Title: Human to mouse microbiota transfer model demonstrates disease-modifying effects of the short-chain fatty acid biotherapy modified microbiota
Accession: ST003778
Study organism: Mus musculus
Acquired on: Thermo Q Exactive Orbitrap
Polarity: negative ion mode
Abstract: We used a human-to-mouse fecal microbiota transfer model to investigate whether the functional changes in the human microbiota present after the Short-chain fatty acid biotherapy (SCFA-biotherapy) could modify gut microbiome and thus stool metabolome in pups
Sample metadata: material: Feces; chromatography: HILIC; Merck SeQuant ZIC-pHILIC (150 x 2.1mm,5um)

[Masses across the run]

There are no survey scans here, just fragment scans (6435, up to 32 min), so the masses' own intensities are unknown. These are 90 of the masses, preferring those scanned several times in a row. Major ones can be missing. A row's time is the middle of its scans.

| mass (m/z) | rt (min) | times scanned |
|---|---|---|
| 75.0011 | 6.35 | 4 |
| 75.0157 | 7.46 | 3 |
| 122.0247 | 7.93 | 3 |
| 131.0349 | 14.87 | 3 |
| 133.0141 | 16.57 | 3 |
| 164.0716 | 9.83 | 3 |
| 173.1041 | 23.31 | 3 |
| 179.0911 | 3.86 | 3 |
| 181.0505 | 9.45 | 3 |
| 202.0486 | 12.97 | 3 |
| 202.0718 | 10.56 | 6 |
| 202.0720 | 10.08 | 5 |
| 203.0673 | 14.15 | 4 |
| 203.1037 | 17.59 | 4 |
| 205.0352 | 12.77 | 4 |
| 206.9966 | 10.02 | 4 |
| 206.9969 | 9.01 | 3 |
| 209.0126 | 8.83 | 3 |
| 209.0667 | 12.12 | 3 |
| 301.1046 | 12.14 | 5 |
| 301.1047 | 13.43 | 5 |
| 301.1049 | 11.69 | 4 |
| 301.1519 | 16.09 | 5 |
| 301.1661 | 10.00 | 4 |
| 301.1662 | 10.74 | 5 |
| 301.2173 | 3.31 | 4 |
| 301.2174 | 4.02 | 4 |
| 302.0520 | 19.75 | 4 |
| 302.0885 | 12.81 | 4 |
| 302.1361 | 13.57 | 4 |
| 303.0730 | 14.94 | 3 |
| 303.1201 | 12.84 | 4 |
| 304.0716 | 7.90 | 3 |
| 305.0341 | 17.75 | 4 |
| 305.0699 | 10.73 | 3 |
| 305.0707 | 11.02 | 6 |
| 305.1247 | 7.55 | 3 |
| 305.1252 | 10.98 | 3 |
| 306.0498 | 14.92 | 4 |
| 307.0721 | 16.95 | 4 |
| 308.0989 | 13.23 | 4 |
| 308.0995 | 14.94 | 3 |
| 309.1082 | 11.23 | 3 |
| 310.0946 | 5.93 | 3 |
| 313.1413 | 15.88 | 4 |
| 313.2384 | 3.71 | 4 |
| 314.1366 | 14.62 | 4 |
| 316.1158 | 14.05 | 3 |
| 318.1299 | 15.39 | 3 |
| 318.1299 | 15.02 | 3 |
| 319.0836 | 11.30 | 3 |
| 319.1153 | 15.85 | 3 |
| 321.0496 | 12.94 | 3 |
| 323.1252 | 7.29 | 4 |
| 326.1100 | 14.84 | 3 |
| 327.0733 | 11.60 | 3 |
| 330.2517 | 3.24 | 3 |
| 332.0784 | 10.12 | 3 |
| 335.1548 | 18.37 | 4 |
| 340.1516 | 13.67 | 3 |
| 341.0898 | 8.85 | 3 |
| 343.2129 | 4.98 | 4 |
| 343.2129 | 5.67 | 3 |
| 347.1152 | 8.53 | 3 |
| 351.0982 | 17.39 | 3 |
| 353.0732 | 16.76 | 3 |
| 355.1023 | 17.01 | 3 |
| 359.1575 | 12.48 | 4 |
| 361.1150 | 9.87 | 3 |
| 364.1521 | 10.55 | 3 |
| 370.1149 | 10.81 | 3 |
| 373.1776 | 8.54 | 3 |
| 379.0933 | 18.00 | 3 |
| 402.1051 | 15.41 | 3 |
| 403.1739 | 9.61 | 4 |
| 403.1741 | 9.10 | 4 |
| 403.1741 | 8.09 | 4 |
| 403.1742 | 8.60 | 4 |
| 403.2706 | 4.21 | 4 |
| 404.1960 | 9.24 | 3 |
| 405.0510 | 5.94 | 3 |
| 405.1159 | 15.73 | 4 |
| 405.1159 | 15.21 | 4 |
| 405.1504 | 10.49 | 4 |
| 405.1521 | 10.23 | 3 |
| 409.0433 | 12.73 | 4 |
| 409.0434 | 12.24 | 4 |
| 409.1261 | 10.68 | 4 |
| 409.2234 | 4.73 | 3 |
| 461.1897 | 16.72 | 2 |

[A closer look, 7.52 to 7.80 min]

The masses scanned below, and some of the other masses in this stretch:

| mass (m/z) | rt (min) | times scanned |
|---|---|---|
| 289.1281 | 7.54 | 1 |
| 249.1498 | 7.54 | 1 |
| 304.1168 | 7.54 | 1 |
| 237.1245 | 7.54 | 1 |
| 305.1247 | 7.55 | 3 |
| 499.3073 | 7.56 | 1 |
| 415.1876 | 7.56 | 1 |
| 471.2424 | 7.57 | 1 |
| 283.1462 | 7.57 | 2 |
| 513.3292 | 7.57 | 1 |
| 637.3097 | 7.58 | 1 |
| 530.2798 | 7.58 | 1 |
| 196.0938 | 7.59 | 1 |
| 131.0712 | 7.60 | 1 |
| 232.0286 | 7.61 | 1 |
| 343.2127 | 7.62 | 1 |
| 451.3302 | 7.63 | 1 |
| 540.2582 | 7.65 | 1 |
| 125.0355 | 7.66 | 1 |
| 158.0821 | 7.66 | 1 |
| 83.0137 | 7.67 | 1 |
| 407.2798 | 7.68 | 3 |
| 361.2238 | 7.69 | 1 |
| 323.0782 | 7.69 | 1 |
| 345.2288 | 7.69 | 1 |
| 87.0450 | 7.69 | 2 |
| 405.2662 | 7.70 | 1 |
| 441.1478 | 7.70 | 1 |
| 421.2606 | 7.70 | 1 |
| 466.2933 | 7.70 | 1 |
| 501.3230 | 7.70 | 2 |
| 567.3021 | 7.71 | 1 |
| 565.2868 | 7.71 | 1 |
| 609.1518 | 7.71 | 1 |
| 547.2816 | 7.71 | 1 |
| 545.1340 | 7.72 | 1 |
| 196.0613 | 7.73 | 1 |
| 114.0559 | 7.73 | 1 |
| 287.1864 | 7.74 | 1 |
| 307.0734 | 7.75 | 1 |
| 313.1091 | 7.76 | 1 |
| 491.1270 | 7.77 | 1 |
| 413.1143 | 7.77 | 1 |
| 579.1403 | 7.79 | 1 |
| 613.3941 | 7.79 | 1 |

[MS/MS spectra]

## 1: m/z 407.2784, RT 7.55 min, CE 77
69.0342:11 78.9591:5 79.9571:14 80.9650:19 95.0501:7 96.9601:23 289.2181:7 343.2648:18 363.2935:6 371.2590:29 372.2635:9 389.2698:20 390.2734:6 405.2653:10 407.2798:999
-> Tentatively cholic acid, CC(CCC(=O)O)C1CCC2C3C(O)CC4CC(O)CCC4(C)C3CC(O)C12C or a related isomer (C24H40O5, [M-H]-).

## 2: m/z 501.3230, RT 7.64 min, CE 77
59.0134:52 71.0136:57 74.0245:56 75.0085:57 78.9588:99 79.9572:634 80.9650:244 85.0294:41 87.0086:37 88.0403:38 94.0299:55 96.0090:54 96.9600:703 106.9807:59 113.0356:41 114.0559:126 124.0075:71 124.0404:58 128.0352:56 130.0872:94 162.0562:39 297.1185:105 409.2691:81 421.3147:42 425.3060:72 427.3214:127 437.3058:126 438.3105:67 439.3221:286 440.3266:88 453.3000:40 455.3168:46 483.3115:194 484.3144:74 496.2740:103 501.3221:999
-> The ion is C30H45O6-. Some main peaks are unassigned, so the spectrum may be mixed.

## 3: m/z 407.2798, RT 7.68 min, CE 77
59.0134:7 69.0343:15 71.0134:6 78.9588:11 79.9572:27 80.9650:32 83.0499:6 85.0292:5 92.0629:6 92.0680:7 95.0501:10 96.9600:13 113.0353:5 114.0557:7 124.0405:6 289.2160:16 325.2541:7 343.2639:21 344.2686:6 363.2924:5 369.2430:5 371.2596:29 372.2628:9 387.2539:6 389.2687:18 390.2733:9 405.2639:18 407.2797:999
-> The ion is C24H39O5-.

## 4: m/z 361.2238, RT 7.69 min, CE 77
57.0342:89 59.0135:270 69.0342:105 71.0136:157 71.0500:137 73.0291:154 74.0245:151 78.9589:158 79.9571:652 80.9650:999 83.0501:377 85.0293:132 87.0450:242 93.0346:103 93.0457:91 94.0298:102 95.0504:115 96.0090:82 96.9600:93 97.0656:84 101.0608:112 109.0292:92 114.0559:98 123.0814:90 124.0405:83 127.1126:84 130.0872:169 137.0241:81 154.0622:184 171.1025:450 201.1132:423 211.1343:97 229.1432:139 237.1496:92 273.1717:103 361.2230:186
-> Fragments with one fitting formula: 171.1025 C9H15O3-, 154.0622 C6H8N3O2-, 130.0872 C6H12NO2-, 127.1126 C8H15O-, 124.0405 C6H6NO2-, 123.0814 C8H11O-, 114.0559 C5H8NO2-, 109.0292 C6H5O2-, 101.0608 C5H9O2-, 97.0656 C6H9O-, 96.0090 C4H2NO2-, 95.0504 C6H7O-, 94.0298 C5H4NO-, 93.0457 C5H5N2-, 93.0346 C6H5O-, 87.0450 C4H7O2-, 85.0293 C4H5O2-, 83.0501 C5H7O-, 74.0245 C2H4NO2-, 73.0291 C3H5O2-, 71.0500 C4H7O-, 71.0136 C3H3O2-, 69.0342 C4H5O-, 59.0135 C2H3O2-, 57.0342 C3H5O-. Formula: undetermined. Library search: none.

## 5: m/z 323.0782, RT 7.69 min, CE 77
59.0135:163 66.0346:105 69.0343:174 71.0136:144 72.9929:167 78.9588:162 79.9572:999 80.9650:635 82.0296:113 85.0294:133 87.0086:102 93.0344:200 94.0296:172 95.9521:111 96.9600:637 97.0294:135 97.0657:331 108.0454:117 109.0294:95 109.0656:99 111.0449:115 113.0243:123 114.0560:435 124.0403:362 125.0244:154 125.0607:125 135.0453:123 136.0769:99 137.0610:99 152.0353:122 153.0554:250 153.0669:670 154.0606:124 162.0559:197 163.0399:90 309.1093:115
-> Fragments with one fitting formula: 153.0669 C7H9N2O2-, 153.0554 C8H9O3-, 137.0610 C8H9O2-, 136.0769 C8H10NO-, 125.0607 C7H9O2-, 125.0244 C6H5O3-, 124.0403 C6H6NO2-, 114.0560 C5H8NO2-, 113.0243 C5H5O3-, 111.0449 C6H7O2-, 109.0656 C7H9O-, 109.0294 C6H5O2-, 108.0454 C6H6NO-, 97.0657 C6H9O-, 97.0294 C5H5O2-, 94.0296 C5H4NO-, 93.0344 C6H5O-, 87.0086 C3H3O3-, 85.0294 C4H5O2-, 82.0296 C4H4NO-, 72.9929 C2HO3-, 71.0136 C3H3O2-, 69.0343 C4H5O-, 66.0346 C4H4N-, 59.0135 C2H3O2-. Formula: undetermined. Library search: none. The spectrum may be mixed.

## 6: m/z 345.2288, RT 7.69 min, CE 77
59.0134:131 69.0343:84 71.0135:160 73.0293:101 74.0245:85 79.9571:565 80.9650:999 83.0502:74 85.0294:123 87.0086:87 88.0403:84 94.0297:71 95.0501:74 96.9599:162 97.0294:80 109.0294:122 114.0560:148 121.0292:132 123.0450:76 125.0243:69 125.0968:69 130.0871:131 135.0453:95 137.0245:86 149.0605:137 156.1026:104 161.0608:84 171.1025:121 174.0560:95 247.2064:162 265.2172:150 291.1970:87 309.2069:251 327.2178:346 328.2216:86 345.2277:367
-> Mass differences fit H2O to 327.2178. Fragments with one fitting formula: 171.1025 C9H15O3-, 156.1026 C8H14NO2-, 130.0871 C6H12NO2-, 125.0968 C8H13O-, 125.0243 C6H5O3-, 123.0450 C7H7O2-, 114.0560 C5H8NO2-, 109.0294 C6H5O2-, 97.0294 C5H5O2-, 95.0501 C6H7O-, 94.0297 C5H4NO-, 88.0403 C3H6NO2-, 87.0086 C3H3O3-, 85.0294 C4H5O2-, 83.0502 C5H7O-, 74.0245 C2H4NO2-, 73.0293 C3H5O2-, 71.0135 C3H3O2-, 69.0343 C4H5O-, 59.0134 C2H3O2-. Formula: undetermined. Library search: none. The spectrum may be mixed.

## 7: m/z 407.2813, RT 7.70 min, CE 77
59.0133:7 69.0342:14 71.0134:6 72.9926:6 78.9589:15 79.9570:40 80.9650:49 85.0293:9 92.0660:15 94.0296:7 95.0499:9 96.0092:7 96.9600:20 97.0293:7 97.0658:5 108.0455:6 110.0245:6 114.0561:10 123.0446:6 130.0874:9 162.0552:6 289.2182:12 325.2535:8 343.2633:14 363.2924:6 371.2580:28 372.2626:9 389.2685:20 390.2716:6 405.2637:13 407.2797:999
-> The ion is C24H39O5-.

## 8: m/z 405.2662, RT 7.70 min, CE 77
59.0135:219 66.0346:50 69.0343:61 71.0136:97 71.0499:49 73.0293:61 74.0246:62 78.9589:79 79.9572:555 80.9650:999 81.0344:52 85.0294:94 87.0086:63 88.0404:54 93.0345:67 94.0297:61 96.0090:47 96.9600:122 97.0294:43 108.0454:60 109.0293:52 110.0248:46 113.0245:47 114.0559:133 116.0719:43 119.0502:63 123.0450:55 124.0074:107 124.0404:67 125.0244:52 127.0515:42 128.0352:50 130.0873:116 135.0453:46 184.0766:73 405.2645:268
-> The ion is C24H37O5-. A better scan would help confirm this. Some main peaks are unassigned, so the spectrum may be mixed. The spectrum may be mixed.

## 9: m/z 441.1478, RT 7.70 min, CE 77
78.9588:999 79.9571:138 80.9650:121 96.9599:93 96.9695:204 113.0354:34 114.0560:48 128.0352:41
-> Formula: undetermined. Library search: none.

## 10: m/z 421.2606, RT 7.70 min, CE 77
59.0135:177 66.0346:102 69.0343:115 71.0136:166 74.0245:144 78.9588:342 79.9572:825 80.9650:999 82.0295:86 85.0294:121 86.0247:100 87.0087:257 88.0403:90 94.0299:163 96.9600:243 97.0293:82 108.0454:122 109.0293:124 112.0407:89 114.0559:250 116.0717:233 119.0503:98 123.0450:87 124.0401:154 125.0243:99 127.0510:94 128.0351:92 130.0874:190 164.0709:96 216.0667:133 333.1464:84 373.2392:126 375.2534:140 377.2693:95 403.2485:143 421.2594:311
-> Fragments with one fitting formula: 130.0874 C6H12NO2-, 128.0351 C5H6NO3-, 127.0510 C5H7N2O2-, 125.0243 C6H5O3-, 124.0401 C6H6NO2-, 123.0450 C7H7O2-, 116.0717 C5H10NO2-, 114.0559 C5H8NO2-, 112.0407 C5H6NO2-, 109.0293 C6H5O2-, 108.0454 C6H6NO-, 97.0293 C5H5O2-, 94.0299 C5H4NO-, 88.0403 C3H6NO2-, 87.0087 C3H3O3-, 86.0247 C3H4NO2-, 85.0294 C4H5O2-, 82.0295 C4H4NO-, 74.0245 C2H4NO2-, 71.0136 C3H3O2-, 69.0343 C4H5O-, 66.0346 C4H4N-, 59.0135 C2H3O2-. Formula: undetermined. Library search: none. The spectrum may be mixed.

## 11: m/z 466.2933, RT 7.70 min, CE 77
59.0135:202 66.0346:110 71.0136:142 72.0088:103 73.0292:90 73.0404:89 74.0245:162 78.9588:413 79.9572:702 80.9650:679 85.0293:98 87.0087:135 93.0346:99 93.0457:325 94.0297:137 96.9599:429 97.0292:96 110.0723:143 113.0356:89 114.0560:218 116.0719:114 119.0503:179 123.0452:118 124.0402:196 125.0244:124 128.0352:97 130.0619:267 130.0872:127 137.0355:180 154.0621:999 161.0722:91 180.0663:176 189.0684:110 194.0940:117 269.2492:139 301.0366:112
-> Fragments with one fitting formula: 154.0621 C6H8N3O2-, 130.0872 C6H12NO2-, 128.0352 C5H6NO3-, 125.0244 C6H5O3-, 124.0402 C6H6NO2-, 123.0452 C7H7O2-, 116.0719 C5H10NO2-, 114.0560 C5H8NO2-, 113.0356 C4H5N2O2-, 110.0723 C5H8N3-, 97.0292 C5H5O2-, 94.0297 C5H4NO-, 93.0457 C5H5N2-, 93.0346 C6H5O-, 87.0087 C3H3O3-, 85.0293 C4H5O2-, 74.0245 C2H4NO2-, 73.0404 C2H5N2O-, 73.0292 C3H5O2-, 72.0088 C2H2NO2-, 71.0136 C3H3O2-, 66.0346 C4H4N-, 59.0135 C2H3O2-. Formula: undetermined. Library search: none.

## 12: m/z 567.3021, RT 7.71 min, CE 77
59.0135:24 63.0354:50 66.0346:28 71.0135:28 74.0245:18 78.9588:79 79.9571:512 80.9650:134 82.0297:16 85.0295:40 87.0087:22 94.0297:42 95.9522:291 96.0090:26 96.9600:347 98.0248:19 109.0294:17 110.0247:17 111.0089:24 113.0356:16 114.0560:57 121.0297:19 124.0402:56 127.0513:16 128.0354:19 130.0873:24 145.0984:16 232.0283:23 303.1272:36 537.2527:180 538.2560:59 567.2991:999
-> Fragments with one fitting formula: 124.0402 C6H6NO2-, 114.0560 C5H8NO2-, 96.0090 C4H2NO2-, 94.0297 C5H4NO-, 85.0295 C4H5O2-, 71.0135 C3H3O2-, 66.0346 C4H4N-. Formula: undetermined. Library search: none.

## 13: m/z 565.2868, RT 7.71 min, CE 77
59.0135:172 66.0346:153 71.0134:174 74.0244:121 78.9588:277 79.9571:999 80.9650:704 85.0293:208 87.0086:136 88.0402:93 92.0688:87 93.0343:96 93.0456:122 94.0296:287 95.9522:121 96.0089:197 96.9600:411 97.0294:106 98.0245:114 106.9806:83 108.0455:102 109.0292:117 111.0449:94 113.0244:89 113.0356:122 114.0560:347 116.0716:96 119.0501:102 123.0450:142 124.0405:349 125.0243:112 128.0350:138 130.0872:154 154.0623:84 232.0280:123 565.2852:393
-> Fragments with one fitting formula: 154.0623 C6H8N3O2-, 130.0872 C6H12NO2-, 128.0350 C5H6NO3-, 125.0243 C6H5O3-, 124.0405 C6H6NO2-, 123.0450 C7H7O2-, 116.0716 C5H10NO2-, 114.0560 C5H8NO2-, 113.0356 C4H5N2O2-, 113.0244 C5H5O3-, 111.0449 C6H7O2-, 109.0292 C6H5O2-, 108.0455 C6H6NO-, 98.0245 C4H4NO2-, 97.0294 C5H5O2-, 96.0089 C4H2NO2-, 94.0296 C5H4NO-, 93.0456 C5H5N2-, 93.0343 C6H5O-, 88.0402 C3H6NO2-, 87.0086 C3H3O3-, 85.0293 C4H5O2-, 74.0244 C2H4NO2-, 71.0134 C3H3O2-, 66.0346 C4H4N-, 59.0135 C2H3O2-. Formula: undetermined. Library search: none. The spectrum may be mixed.

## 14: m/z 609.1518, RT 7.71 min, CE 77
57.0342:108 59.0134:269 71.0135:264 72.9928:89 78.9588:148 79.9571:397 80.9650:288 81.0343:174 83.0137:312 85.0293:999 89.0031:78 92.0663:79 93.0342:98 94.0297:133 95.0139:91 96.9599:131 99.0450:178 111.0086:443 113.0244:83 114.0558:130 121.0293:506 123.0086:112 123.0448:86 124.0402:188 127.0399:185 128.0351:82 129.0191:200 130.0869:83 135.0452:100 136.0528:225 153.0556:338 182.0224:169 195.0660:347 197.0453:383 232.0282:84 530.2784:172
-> Fragments with one fitting formula: 153.0556 C8H9O3-, 130.0869 C6H12NO2-, 129.0191 C5H5O4-, 128.0351 C5H6NO3-, 127.0399 C6H7O3-, 124.0402 C6H6NO2-, 123.0448 C7H7O2-, 114.0558 C5H8NO2-, 113.0244 C5H5O3-, 111.0086 C5H3O3-, 99.0450 C5H7O2-, 95.0139 C5H3O2-, 94.0297 C5H4NO-, 93.0342 C6H5O-, 85.0293 C4H5O2-, 83.0137 C4H3O2-, 81.0343 C5H5O-, 72.9928 C2HO3-, 71.0135 C3H3O2-, 59.0134 C2H3O2-, 57.0342 C3H5O-. Formula: undetermined. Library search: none.

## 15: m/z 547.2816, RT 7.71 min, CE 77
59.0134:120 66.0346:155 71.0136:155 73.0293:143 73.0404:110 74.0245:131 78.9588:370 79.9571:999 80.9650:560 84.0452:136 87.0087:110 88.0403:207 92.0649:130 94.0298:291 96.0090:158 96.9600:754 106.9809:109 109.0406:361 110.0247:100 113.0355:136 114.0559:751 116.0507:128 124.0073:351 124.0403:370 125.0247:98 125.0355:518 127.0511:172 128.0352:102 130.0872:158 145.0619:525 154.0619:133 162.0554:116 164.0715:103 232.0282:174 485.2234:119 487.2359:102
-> Fragments with one fitting formula: 154.0619 C6H8N3O2-, 145.0619 C5H9N2O3-, 130.0872 C6H12NO2-, 128.0352 C5H6NO3-, 127.0511 C5H7N2O2-, 125.0355 C5H5N2O2-, 125.0247 C6H5O3-, 124.0403 C6H6NO2-, 116.0507 C8H6N-, 114.0559 C5H8NO2-, 113.0355 C4H5N2O2-, 110.0247 C5H4NO2-, 109.0406 C5H5N2O-, 96.0090 C4H2NO2-, 94.0298 C5H4NO-, 88.0403 C3H6NO2-, 87.0087 C3H3O3-, 84.0452 C4H6NO-, 74.0245 C2H4NO2-, 73.0404 C2H5N2O-, 73.0293 C3H5O2-, 71.0136 C3H3O2-, 66.0346 C4H4N-, 59.0134 C2H3O2-. Formula: undetermined. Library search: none.

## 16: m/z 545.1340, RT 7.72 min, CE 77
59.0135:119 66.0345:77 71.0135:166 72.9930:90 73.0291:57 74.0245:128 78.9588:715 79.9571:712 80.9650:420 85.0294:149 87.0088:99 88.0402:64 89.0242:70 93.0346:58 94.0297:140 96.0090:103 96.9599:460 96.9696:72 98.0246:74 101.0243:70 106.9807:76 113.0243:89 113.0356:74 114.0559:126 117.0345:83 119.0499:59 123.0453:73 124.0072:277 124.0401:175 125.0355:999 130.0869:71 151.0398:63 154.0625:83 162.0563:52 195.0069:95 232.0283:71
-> Fragments with one fitting formula: 130.0869 C6H12NO2-, 125.0355 C5H5N2O2-, 124.0401 C6H6NO2-, 123.0453 C7H7O2-, 114.0559 C5H8NO2-, 113.0356 C4H5N2O2-, 113.0243 C5H5O3-, 101.0243 C4H5O3-, 98.0246 C4H4NO2-, 96.0090 C4H2NO2-, 94.0297 C5H4NO-, 93.0346 C6H5O-, 89.0242 C3H5O3-, 88.0402 C3H6NO2-, 87.0088 C3H3O3-, 85.0294 C4H5O2-, 74.0245 C2H4NO2-, 73.0291 C3H5O2-, 72.9930 C2HO3-, 71.0135 C3H3O2-, 66.0345 C4H4N-, 59.0135 C2H3O2-. Formula: undetermined. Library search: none.

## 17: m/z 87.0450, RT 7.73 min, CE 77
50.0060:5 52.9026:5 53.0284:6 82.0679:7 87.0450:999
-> Tentative composition C4H7O2-.

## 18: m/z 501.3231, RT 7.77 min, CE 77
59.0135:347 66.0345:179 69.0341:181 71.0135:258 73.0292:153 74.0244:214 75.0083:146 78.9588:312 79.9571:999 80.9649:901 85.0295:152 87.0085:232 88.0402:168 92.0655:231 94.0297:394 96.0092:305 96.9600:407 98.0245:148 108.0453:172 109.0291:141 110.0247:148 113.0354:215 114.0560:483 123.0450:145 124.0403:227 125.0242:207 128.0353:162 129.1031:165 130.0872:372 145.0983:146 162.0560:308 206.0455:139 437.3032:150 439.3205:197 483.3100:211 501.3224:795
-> The ion is C30H45O6-. A better scan would help confirm this. Some main peaks are unassigned, so the spectrum may be mixed.

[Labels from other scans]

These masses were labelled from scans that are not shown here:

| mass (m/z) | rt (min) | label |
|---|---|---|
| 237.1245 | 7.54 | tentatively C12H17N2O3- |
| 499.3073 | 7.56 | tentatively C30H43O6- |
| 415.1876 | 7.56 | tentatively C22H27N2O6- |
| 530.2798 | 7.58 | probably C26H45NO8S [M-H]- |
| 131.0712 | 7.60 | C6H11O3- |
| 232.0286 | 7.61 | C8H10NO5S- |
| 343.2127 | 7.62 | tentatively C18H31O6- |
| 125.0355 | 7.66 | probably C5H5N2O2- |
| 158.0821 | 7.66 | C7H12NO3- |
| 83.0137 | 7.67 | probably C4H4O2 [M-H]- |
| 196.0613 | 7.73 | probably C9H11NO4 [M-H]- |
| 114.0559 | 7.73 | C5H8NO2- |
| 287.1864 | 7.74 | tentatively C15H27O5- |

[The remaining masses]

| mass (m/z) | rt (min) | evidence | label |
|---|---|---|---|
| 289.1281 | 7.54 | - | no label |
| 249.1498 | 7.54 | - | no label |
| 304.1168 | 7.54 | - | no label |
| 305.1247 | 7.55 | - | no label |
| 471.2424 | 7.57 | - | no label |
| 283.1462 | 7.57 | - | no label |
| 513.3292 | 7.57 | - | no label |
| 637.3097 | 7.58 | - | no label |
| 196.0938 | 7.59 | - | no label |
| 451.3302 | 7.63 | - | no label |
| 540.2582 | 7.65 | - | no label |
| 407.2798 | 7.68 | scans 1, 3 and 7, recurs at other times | tentatively cholic acid or an isomer, C24H40O5 [M-H]- (perhaps background, or a peak's tail) |
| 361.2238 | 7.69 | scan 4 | no label |
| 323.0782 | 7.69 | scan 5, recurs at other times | no label (perhaps background, or a peak's tail) |
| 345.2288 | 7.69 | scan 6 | no label |
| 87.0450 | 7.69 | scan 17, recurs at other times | tentatively C4H7O2- (perhaps background, or a peak's tail) |
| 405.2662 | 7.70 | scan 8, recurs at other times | probably C24H37O5- (the spectrum may be mixed) (perhaps background, or a peak's tail) |
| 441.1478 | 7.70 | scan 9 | no label |
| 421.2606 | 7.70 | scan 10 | no label |
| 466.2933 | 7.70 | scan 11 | no label |
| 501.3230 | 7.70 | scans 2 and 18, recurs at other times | probably C30H45O6- (the spectrum may be mixed) (perhaps background, or a peak's tail) |
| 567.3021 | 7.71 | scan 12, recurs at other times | no label (perhaps background, or a peak's tail) |
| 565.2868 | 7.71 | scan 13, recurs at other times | no label (perhaps background, or a peak's tail) |
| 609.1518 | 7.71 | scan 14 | no label |
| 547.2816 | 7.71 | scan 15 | no label |
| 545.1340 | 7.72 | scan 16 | no label |
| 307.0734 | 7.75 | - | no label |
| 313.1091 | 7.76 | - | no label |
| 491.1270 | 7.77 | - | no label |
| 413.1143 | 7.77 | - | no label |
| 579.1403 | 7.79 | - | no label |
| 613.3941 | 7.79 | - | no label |